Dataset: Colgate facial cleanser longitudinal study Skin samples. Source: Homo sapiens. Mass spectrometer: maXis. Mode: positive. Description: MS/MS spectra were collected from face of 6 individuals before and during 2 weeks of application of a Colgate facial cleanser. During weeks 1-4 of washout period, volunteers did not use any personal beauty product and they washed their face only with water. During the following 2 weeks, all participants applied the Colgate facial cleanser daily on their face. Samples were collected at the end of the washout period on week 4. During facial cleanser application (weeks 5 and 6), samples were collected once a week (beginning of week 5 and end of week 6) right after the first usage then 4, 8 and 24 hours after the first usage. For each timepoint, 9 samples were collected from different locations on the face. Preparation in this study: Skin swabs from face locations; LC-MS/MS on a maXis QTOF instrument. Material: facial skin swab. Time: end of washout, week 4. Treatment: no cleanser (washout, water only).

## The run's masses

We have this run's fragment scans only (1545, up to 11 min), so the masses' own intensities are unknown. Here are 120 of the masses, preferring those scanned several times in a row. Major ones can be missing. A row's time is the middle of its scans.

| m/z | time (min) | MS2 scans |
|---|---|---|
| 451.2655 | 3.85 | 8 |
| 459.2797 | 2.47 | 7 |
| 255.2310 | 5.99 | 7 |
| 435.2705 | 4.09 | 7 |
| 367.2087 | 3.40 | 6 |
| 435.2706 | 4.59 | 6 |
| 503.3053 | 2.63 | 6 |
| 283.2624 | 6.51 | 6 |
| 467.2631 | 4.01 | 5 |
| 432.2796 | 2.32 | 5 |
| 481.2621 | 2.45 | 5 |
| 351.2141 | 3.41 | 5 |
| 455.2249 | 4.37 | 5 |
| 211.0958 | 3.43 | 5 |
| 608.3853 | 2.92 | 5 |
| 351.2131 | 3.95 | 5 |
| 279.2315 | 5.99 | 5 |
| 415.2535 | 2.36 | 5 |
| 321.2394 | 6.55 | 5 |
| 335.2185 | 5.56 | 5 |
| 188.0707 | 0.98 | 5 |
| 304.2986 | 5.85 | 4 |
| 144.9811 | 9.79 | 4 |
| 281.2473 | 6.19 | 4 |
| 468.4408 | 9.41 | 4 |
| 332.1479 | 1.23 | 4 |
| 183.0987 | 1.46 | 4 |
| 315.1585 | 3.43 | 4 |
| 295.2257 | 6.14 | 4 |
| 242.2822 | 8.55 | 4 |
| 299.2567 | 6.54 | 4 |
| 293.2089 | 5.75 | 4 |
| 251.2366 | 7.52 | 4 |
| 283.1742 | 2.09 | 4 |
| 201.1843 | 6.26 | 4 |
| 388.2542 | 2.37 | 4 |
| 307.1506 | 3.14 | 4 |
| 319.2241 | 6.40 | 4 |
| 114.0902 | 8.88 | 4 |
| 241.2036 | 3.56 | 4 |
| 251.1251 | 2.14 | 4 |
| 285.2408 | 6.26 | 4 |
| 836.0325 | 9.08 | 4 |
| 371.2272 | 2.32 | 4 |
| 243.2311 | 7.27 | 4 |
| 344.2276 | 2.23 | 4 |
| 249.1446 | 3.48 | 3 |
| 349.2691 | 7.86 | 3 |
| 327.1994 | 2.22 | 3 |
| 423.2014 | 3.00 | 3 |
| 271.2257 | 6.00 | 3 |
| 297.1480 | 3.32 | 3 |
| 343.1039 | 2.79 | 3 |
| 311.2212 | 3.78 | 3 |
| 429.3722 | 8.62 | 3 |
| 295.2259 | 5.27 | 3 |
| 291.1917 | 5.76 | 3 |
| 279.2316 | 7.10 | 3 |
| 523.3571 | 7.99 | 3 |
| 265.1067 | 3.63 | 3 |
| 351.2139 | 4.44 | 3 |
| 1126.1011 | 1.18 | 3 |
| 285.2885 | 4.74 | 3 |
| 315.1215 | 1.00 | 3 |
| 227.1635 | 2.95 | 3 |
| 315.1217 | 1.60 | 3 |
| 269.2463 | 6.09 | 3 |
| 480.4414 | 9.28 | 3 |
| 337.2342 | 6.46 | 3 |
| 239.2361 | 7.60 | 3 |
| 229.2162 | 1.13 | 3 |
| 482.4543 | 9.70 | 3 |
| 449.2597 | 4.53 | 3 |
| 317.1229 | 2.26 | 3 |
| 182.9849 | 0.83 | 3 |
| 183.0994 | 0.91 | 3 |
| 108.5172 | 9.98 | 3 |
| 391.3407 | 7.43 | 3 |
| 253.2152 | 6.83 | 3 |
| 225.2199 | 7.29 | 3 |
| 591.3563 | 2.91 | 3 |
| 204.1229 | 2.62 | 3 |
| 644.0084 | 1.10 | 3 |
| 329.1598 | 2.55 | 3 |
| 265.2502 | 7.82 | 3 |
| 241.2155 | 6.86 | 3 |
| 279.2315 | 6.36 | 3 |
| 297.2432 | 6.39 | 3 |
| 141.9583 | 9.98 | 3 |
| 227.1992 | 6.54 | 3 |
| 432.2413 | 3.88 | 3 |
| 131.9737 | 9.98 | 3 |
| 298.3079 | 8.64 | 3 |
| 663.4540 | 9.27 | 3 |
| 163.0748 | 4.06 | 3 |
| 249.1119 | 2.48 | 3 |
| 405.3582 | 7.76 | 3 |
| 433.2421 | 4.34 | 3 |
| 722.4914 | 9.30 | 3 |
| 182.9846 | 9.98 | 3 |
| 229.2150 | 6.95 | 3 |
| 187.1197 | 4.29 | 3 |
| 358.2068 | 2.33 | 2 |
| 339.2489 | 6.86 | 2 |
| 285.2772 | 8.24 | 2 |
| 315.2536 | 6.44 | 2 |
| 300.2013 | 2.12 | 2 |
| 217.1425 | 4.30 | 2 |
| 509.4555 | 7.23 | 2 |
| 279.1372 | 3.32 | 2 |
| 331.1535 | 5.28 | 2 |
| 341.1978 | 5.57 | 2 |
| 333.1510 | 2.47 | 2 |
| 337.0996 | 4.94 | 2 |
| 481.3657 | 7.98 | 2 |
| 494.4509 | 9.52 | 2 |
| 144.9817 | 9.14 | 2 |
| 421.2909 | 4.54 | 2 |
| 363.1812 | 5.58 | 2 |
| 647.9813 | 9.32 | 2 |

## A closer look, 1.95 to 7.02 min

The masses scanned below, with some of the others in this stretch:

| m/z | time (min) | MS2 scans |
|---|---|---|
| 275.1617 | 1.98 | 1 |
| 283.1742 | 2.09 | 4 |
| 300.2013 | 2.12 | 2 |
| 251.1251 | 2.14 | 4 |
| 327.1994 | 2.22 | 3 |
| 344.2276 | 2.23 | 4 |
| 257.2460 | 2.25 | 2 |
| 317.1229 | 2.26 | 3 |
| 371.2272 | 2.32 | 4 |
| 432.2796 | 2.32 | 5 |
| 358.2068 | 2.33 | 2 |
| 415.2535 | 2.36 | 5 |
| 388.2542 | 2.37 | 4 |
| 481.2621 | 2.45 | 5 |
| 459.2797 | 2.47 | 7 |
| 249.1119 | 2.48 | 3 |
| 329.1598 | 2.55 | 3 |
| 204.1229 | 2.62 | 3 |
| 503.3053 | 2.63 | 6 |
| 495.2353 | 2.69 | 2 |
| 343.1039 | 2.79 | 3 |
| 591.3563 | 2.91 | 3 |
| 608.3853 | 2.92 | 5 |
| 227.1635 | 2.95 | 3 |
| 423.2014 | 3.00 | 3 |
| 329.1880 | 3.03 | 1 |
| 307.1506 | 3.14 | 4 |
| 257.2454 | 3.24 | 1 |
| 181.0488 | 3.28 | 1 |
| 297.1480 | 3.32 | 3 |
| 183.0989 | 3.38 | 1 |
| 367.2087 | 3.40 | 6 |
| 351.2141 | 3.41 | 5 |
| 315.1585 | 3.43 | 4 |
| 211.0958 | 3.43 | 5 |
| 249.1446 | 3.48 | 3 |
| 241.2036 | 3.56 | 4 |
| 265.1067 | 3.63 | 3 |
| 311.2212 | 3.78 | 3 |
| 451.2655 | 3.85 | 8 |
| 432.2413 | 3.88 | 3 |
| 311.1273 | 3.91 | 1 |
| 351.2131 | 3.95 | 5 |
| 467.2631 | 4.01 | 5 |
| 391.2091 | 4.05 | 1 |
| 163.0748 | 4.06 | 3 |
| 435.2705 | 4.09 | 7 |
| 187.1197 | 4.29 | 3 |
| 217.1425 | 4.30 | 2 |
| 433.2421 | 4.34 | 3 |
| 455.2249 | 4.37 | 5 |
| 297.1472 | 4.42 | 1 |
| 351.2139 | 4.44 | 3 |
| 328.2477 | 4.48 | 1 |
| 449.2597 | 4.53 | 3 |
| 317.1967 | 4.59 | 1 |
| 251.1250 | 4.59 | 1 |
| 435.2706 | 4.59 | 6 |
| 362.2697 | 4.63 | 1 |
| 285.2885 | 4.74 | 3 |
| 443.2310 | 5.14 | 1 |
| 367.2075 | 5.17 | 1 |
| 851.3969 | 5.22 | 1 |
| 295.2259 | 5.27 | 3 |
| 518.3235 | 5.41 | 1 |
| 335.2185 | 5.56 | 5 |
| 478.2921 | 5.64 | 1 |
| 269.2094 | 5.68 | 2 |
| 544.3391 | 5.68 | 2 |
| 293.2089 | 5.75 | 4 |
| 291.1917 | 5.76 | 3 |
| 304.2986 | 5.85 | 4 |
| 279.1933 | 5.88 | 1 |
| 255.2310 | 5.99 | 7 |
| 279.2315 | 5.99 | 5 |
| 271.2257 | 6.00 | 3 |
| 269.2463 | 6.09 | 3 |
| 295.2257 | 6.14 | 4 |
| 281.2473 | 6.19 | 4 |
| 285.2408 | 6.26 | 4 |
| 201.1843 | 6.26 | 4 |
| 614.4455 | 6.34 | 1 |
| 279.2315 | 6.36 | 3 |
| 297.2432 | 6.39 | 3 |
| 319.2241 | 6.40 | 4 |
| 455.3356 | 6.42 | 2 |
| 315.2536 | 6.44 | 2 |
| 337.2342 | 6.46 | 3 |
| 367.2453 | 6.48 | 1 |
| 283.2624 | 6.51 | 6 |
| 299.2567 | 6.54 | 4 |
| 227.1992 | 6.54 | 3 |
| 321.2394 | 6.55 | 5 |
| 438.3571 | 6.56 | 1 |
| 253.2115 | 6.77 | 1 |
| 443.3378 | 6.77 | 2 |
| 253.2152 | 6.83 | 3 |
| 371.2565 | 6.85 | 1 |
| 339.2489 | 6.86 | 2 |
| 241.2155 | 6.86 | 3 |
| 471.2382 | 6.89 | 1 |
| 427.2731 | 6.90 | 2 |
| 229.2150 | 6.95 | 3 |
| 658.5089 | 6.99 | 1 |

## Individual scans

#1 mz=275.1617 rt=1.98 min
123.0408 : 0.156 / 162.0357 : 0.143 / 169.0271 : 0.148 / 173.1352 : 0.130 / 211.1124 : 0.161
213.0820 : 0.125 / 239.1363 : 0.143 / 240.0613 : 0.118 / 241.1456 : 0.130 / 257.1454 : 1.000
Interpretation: Best ion formula, uncertain: C12H23N2O5+. A better scan would help confirm this. Much of the strong signal is not assigned to this ion.

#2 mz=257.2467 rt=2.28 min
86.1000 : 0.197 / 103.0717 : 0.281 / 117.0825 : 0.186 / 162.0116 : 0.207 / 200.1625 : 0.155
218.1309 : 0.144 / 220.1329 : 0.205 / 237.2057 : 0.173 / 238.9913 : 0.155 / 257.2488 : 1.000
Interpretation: Best ion formula, uncertain: C16H33O2+. A better scan would help confirm this. Much of the strong signal is not assigned to this ion.

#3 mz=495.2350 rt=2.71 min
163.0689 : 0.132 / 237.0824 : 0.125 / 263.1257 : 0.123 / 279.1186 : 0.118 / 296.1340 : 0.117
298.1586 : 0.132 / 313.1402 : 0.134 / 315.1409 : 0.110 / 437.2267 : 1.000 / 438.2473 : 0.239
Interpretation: Best ion formula, uncertain: C27H36NaO7+. Estimated probability 0.70.
Peak assignments: 437.2267 C25H34NaO5+ loss of C2H2O2 | 313.1402 C17H22NaO4+ | 279.1186 C13H20NaO5+

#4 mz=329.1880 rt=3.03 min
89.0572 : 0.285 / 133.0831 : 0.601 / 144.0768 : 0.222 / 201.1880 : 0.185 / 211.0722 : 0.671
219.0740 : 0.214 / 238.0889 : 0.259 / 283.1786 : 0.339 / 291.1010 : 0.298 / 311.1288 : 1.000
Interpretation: Best ion formula, uncertain: C19H25N2O3+. A better scan would help confirm this. Much of the strong signal is not assigned to this ion.

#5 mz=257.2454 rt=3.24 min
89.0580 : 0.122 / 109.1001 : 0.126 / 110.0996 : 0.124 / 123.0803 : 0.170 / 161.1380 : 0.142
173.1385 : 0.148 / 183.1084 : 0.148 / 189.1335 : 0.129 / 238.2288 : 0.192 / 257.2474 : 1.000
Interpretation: Best ion formula, uncertain: C16H33O2+. A better scan would help confirm this.

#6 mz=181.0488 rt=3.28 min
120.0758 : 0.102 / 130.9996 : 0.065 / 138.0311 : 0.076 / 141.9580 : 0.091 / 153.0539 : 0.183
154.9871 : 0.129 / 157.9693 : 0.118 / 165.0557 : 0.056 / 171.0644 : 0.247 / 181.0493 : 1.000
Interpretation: Best ion formula, uncertain: C9H9O4+. Possibly formed in the source.

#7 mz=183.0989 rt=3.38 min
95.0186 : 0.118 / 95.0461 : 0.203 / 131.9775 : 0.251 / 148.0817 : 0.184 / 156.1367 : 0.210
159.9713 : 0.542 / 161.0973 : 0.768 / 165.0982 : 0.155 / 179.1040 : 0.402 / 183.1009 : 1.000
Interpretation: Reads as inorganic or metal-containing ion. A better scan would help confirm this. Estimated probability 0.74.

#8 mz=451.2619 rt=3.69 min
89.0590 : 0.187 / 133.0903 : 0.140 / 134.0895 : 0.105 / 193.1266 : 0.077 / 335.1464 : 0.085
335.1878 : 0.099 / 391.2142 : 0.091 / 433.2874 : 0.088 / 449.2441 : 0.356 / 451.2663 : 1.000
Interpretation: Fragments with one fitting formula: 89.0590 C4H9O2+. Formula: undetermined. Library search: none.

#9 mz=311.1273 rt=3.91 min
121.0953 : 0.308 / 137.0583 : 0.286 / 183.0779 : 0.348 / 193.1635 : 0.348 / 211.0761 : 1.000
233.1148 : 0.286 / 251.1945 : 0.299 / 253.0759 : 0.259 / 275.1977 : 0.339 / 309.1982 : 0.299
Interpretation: Best ion formula, uncertain: C19H19O4+. Much of the strong signal is not assigned to this ion.

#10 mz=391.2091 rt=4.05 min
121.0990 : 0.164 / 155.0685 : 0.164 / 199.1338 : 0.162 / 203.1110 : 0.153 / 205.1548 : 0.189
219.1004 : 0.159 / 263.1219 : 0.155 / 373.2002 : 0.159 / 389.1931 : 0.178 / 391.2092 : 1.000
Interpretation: Best ion formula, uncertain: C20H32NaO6+.

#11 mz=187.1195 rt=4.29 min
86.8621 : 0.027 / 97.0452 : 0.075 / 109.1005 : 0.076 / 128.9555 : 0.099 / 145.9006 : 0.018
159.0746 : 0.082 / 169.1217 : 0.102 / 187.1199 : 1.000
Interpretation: Best ion formula, uncertain: C10H16N2Na+. Another ion of the same compound would help confirm this.

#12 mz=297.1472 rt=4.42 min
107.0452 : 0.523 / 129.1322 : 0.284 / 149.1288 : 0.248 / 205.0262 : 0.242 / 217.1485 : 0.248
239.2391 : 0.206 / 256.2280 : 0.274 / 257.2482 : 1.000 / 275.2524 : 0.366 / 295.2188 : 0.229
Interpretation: Composition C19H21O3+; not identified further. A better scan would help confirm this. Much of the strong signal is not assigned to this ion.

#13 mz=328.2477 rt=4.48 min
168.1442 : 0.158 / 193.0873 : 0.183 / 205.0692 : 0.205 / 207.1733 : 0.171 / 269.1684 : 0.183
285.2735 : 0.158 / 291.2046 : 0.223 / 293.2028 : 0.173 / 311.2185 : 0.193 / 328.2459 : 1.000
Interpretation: Best ion formula, uncertain: C18H34NO4+. A better scan would help confirm this. Much of the strong signal is not assigned to this ion.

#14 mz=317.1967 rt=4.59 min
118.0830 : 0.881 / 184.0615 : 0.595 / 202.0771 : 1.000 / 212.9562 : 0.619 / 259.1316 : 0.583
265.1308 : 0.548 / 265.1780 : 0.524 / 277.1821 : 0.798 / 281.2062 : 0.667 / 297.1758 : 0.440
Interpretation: Best ion formula, uncertain: C16H29O6+. A better scan would help confirm this. Much of the strong signal is not assigned to this ion.

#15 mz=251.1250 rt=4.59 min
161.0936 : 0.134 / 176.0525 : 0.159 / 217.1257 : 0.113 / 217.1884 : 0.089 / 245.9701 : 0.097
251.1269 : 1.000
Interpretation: Best ion formula, uncertain: C12H20NaO4+.

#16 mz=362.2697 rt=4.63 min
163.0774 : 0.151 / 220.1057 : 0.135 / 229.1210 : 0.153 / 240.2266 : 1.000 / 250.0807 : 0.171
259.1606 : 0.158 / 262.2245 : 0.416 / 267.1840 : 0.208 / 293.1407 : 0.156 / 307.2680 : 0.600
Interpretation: Best ion formula, uncertain: C22H36NO3+. A better scan would help confirm this. Much of the strong signal is not assigned to this ion.

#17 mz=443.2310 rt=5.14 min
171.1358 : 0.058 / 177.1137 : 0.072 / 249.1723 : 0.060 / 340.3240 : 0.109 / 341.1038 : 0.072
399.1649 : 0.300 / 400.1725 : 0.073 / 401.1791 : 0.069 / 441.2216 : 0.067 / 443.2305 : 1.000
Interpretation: Composition C28H31N2O3+; not identified further. A better scan would help confirm this.

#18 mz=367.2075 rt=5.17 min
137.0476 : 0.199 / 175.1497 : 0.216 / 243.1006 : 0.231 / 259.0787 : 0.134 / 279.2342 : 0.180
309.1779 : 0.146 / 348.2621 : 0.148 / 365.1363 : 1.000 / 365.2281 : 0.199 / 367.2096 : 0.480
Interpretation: Best ion formula, uncertain: C18H32NaO6+. Another ion of the same compound would help confirm this. Much of the strong signal is not assigned to this ion.

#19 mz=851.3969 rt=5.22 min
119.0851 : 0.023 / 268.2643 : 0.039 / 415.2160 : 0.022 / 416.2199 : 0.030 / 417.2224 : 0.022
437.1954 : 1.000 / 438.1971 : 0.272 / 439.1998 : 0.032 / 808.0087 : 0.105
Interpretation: Best ion formula, uncertain: C48H60NaO12+. Estimated probability 0.79.

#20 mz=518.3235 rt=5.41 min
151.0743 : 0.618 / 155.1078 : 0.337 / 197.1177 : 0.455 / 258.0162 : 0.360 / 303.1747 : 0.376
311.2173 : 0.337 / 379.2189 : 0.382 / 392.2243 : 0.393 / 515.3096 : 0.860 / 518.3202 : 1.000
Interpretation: Best ion formula, uncertain: C26H49NO7P+. A better scan would help confirm this.

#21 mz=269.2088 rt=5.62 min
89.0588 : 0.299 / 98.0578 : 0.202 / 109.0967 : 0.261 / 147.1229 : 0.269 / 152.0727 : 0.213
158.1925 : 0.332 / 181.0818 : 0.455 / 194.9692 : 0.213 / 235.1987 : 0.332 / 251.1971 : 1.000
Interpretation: Composition C16H29O3+; not identified further. A better scan would help confirm this.

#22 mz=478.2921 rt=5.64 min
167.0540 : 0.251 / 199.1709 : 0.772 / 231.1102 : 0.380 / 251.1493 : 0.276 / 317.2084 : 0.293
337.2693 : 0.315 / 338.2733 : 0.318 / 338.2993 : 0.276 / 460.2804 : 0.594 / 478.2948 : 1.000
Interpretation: Best ion formula, uncertain: C23H45NO7P+. A better scan would help confirm this.

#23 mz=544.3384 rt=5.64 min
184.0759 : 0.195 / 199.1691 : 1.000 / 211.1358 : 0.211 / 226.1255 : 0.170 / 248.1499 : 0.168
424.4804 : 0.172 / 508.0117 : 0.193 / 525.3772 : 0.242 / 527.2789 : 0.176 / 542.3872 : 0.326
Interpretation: Best ion formula, uncertain: C28H51NO7P+.

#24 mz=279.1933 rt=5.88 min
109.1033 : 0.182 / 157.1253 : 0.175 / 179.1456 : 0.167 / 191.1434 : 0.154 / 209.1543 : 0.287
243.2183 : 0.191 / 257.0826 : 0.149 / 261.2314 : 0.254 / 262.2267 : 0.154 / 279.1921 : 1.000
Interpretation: Neutral losses: HCl to 243.2183. Formula: undetermined. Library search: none.

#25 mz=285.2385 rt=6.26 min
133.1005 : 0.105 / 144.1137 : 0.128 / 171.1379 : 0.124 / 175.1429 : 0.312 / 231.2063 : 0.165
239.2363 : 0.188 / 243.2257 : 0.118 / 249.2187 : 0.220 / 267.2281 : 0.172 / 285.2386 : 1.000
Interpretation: Neutral losses: H2O to 267.2281, 2 H2O to 249.2187, 3 H2O to 231.2063. Formula: undetermined. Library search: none.

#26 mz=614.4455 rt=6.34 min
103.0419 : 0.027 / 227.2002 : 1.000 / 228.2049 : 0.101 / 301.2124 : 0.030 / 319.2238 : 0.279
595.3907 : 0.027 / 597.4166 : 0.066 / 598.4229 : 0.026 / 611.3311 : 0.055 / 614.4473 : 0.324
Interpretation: [M+NH4]+ of C30H60O11; a weak lead is CCCCCCCCCCCC(=O)OCCOCCOCCOCCOCCOCCOCCOCCOCCO or something close to it. Estimated probability 0.65.
Peak assignments: 614.4473 precursor | 597.4166 C30H61O11+ loss of NH3 | 319.2238 C20H31O3+ | 227.2002 C14H27O2+

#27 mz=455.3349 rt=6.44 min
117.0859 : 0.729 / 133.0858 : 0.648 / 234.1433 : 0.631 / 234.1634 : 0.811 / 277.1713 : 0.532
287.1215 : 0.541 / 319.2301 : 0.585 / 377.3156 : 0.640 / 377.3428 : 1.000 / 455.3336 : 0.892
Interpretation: Best ion formula, uncertain: C24H48NaO6+. Another ion of the same compound would help confirm this. Much of the strong signal is not assigned to this ion.

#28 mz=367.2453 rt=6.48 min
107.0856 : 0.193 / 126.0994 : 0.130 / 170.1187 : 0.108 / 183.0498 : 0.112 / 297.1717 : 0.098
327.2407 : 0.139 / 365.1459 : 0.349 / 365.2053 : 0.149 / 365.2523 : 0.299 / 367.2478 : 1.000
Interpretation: Best ion formula, uncertain: C19H36NaO5+. Another ion of the same compound would help confirm this.

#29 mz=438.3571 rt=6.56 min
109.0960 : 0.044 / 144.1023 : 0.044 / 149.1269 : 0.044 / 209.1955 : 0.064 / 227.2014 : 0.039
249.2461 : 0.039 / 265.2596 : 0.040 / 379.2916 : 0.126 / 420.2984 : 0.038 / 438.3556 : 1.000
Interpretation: Best ion formula, uncertain: C24H49NNaO4+. Another ion of the same compound would help confirm this.

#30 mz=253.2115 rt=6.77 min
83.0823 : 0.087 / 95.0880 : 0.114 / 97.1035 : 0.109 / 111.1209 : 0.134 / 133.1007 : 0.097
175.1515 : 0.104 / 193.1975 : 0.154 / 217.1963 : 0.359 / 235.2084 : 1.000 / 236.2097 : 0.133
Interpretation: Formula: undetermined. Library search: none.

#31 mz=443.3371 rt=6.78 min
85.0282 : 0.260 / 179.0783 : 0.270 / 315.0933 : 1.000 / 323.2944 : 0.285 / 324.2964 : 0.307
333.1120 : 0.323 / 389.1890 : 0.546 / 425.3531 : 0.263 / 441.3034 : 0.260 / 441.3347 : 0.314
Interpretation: Fragments with one fitting formula: 85.0282 C4H5O2+. Formula: undetermined. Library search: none.

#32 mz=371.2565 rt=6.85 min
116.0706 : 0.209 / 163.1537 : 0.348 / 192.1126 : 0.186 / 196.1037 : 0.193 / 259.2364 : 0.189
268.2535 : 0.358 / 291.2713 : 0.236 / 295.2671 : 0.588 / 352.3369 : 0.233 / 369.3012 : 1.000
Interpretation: Fragments with one fitting formula: 163.1537 C6H19N4O+, 116.0706 C5H10NO2+. Formula: undetermined. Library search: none.

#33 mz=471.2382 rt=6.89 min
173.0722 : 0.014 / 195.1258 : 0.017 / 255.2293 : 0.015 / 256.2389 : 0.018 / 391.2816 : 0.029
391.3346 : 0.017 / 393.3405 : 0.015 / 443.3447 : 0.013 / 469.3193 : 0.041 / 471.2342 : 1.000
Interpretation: Neutral losses: SO3 to 391.2816. Formula: undetermined. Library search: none.

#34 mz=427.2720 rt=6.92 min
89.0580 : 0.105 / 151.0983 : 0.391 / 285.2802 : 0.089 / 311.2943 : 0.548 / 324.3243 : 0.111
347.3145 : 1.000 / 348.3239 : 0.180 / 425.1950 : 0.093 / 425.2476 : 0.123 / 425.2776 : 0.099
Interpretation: [M+H]+ of C20H42O7S; probably 2-[2-(2-tetradecoxyethoxy)ethoxy]ethyl hydrogen sulfate, CCCCCCCCCCCCCCOCCOCCOCCOS(=O)(=O)O or a near isomer. Much of the strong signal is not assigned to this ion.

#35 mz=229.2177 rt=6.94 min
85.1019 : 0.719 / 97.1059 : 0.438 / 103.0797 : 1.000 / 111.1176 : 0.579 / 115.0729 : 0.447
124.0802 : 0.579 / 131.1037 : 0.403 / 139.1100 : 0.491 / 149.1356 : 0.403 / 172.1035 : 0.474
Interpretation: Fragments with one fitting formula: 111.1176 C8H15+, 85.1019 C6H13+. Formula: undetermined. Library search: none.

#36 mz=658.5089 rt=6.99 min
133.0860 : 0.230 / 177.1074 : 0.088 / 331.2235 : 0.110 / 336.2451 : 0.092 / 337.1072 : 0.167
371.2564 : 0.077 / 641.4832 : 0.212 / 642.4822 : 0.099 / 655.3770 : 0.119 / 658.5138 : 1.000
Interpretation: Best ion formula, uncertain: C33H72NO11+.

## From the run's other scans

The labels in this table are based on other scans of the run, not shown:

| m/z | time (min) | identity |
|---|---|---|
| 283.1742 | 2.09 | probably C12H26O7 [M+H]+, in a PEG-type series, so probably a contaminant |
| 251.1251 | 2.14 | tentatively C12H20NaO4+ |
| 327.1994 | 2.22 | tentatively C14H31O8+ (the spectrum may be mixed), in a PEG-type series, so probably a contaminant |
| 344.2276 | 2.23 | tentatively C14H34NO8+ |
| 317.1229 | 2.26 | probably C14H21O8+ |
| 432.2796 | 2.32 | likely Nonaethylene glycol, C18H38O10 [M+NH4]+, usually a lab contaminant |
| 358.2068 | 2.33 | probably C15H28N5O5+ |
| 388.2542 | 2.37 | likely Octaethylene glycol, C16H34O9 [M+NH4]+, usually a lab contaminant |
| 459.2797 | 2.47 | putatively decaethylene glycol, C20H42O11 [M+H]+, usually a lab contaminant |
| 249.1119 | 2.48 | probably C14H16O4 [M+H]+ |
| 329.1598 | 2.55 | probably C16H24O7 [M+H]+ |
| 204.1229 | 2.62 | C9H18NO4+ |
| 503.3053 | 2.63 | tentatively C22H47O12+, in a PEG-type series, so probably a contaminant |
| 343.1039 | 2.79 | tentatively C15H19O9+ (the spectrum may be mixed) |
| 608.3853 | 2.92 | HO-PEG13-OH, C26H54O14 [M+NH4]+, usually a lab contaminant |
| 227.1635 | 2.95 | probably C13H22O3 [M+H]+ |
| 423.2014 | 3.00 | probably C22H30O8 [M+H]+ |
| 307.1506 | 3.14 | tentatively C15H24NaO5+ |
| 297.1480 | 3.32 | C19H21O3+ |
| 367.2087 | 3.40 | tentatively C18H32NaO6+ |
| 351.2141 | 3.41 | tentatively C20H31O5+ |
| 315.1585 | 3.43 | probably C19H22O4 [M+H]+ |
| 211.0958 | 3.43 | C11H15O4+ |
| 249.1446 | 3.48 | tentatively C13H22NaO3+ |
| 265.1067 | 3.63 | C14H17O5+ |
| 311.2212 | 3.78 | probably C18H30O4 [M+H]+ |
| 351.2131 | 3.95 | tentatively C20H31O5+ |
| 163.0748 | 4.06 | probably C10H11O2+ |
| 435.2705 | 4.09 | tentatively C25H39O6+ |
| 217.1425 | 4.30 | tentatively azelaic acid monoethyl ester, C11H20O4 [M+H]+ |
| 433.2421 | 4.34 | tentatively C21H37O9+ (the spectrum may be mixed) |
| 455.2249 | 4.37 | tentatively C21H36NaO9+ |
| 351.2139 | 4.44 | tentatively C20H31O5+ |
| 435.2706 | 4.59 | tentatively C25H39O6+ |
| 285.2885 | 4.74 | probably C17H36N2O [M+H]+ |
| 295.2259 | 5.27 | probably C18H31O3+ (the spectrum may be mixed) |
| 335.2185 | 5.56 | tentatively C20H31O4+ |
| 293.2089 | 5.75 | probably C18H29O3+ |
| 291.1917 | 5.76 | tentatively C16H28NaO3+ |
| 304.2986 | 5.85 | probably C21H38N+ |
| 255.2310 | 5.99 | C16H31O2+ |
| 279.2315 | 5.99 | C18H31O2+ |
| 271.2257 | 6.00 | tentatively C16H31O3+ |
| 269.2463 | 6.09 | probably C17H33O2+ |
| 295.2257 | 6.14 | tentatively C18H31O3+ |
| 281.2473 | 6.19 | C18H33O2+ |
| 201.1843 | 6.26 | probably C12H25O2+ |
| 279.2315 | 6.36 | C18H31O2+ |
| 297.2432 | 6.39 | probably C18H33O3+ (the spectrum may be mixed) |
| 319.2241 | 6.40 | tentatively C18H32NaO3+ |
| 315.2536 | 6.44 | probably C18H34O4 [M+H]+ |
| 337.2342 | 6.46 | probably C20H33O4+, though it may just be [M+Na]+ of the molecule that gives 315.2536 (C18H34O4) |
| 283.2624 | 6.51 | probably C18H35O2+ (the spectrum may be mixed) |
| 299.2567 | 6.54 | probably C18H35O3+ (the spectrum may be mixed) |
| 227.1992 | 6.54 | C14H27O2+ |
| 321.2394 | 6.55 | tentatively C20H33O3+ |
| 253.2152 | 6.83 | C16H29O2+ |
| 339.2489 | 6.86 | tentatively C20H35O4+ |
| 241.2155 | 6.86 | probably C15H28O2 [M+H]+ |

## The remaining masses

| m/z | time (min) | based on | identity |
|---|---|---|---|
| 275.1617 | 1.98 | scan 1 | tentatively C12H23N2O5+ (the spectrum may be mixed) |
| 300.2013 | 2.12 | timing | probably [M+NH4]+ of the molecule that gives 283.1742 (C12H26O7), in a PEG-type series, so probably a contaminant |
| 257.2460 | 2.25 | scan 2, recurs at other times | tentatively C16H33O2+ (the spectrum may be mixed) (perhaps background, or a peak's tail) |
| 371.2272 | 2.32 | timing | probably [M+H]+ of the molecule that gives 388.2542 (likely Octaethylene glycol), usually a lab contaminant |
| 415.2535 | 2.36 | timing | probably [M+H]+ of the molecule that gives 432.2796 (likely Nonaethylene glycol), usually a lab contaminant |
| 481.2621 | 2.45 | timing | probably [M+Na]+ of the molecule that gives 459.2797 (putatively decaethylene glycol), usually a lab contaminant |
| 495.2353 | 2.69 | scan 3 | tentatively C27H36NaO7+ |
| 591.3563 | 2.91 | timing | probably [M+H]+ of the molecule that gives 608.3853 (HO-PEG13-OH), usually a lab contaminant |
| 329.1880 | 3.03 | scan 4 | tentatively C19H25N2O3+ (the spectrum may be mixed) |
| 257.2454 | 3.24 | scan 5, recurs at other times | tentatively C16H33O2+ (perhaps background, or a peak's tail) |
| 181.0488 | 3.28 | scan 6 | tentatively C9H9O4+ |
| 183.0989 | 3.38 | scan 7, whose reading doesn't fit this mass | unassigned |
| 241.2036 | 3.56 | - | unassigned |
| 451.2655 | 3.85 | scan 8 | unassigned |
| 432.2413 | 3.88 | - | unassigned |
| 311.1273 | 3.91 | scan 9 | tentatively C19H19O4+ (the spectrum may be mixed) |
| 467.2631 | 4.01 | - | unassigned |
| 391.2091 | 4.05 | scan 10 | tentatively C20H32NaO6+ |
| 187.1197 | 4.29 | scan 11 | tentatively C10H16N2Na+ |
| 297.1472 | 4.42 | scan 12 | probably C19H21O3+ (the spectrum may be mixed) |
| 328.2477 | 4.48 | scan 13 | tentatively C18H34NO4+ (the spectrum may be mixed) |
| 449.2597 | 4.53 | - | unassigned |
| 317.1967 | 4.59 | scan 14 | tentatively C16H29O6+ (the spectrum may be mixed) |
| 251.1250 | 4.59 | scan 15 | tentatively C12H20NaO4+ |
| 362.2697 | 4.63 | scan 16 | tentatively C22H36NO3+ (the spectrum may be mixed) |
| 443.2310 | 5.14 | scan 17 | probably C28H31N2O3+ |
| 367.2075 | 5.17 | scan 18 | tentatively C18H32NaO6+ (the spectrum may be mixed) |
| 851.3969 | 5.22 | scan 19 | tentatively C48H60NaO12+ |
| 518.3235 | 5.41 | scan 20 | tentatively C26H49NO7P+ |
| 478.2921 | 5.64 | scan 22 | tentatively C23H45NO7P+ |
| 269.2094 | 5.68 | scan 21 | probably C16H29O3+ |
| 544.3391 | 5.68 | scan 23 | tentatively C28H51NO7P+ |
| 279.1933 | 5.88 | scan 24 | unassigned |
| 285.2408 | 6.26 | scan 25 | unassigned |
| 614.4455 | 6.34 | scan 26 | tentatively CCCCCCCCCCCC(=O)OCCOCCOCCOCCOCCOCCOCCOCCOCCO or an isomer, C30H60O11 [M+NH4]+, usually a lab contaminant |
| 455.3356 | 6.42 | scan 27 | tentatively C24H48NaO6+ (the spectrum may be mixed) |
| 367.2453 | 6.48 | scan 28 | tentatively C19H36NaO5+ |
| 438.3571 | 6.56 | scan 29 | tentatively C24H49NNaO4+ |
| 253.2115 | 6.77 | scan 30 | unassigned |
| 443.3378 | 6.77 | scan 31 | unassigned |
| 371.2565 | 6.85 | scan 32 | unassigned |
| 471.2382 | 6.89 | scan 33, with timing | probably [M+2Na-H]+ of the molecule that gives 427.2731 (C20H42O7S), usually a lab contaminant |
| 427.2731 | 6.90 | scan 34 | likely 2-[2-(2-tetradecoxyethoxy)ethoxy]ethyl hydrogen sulfate or an isomer, C20H42O7S [M+H]+ (the spectrum may be mixed), usually a lab contaminant |
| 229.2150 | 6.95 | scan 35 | unassigned |
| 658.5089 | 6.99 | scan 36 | tentatively C33H72NO11+ |

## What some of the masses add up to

- At 2.09 min, 2 masses probably come from one molecule, C12H26O7, in a PEG-type series, so probably a contaminant: 283.1742 [M+H]+ and 300.2013 [M+NH4]+.
- At 2.32 min, 2 masses probably come from one molecule, likely Nonaethylene glycol (C18H38O10), usually a lab contaminant: 432.2796 [M+NH4]+ and 415.2535 [M+H]+.
- At 2.37 min, 2 masses probably come from one molecule, likely Octaethylene glycol (C16H34O9), usually a lab contaminant: 388.2542 [M+NH4]+ and 371.2272 [M+H]+.
- At 2.47 min, 2 masses probably come from one molecule, putatively decaethylene glycol (C20H42O11), usually a lab contaminant: 459.2797 [M+H]+ and 481.2621 [M+Na]+.
- At 2.92 min, 2 masses probably come from one molecule, HO-PEG13-OH (C26H54O14), usually a lab contaminant: 608.3853 [M+NH4]+ and 591.3563 [M+H]+.
- At 6.90 min, 2 masses probably come from one molecule, likely 2-[2-(2-tetradecoxyethoxy)ethoxy]ethyl hydrogen sulfate or an isomer (C20H42O7S), usually a lab contaminant: 427.2731 [M+H]+ and 471.2382 [M+2Na-H]+.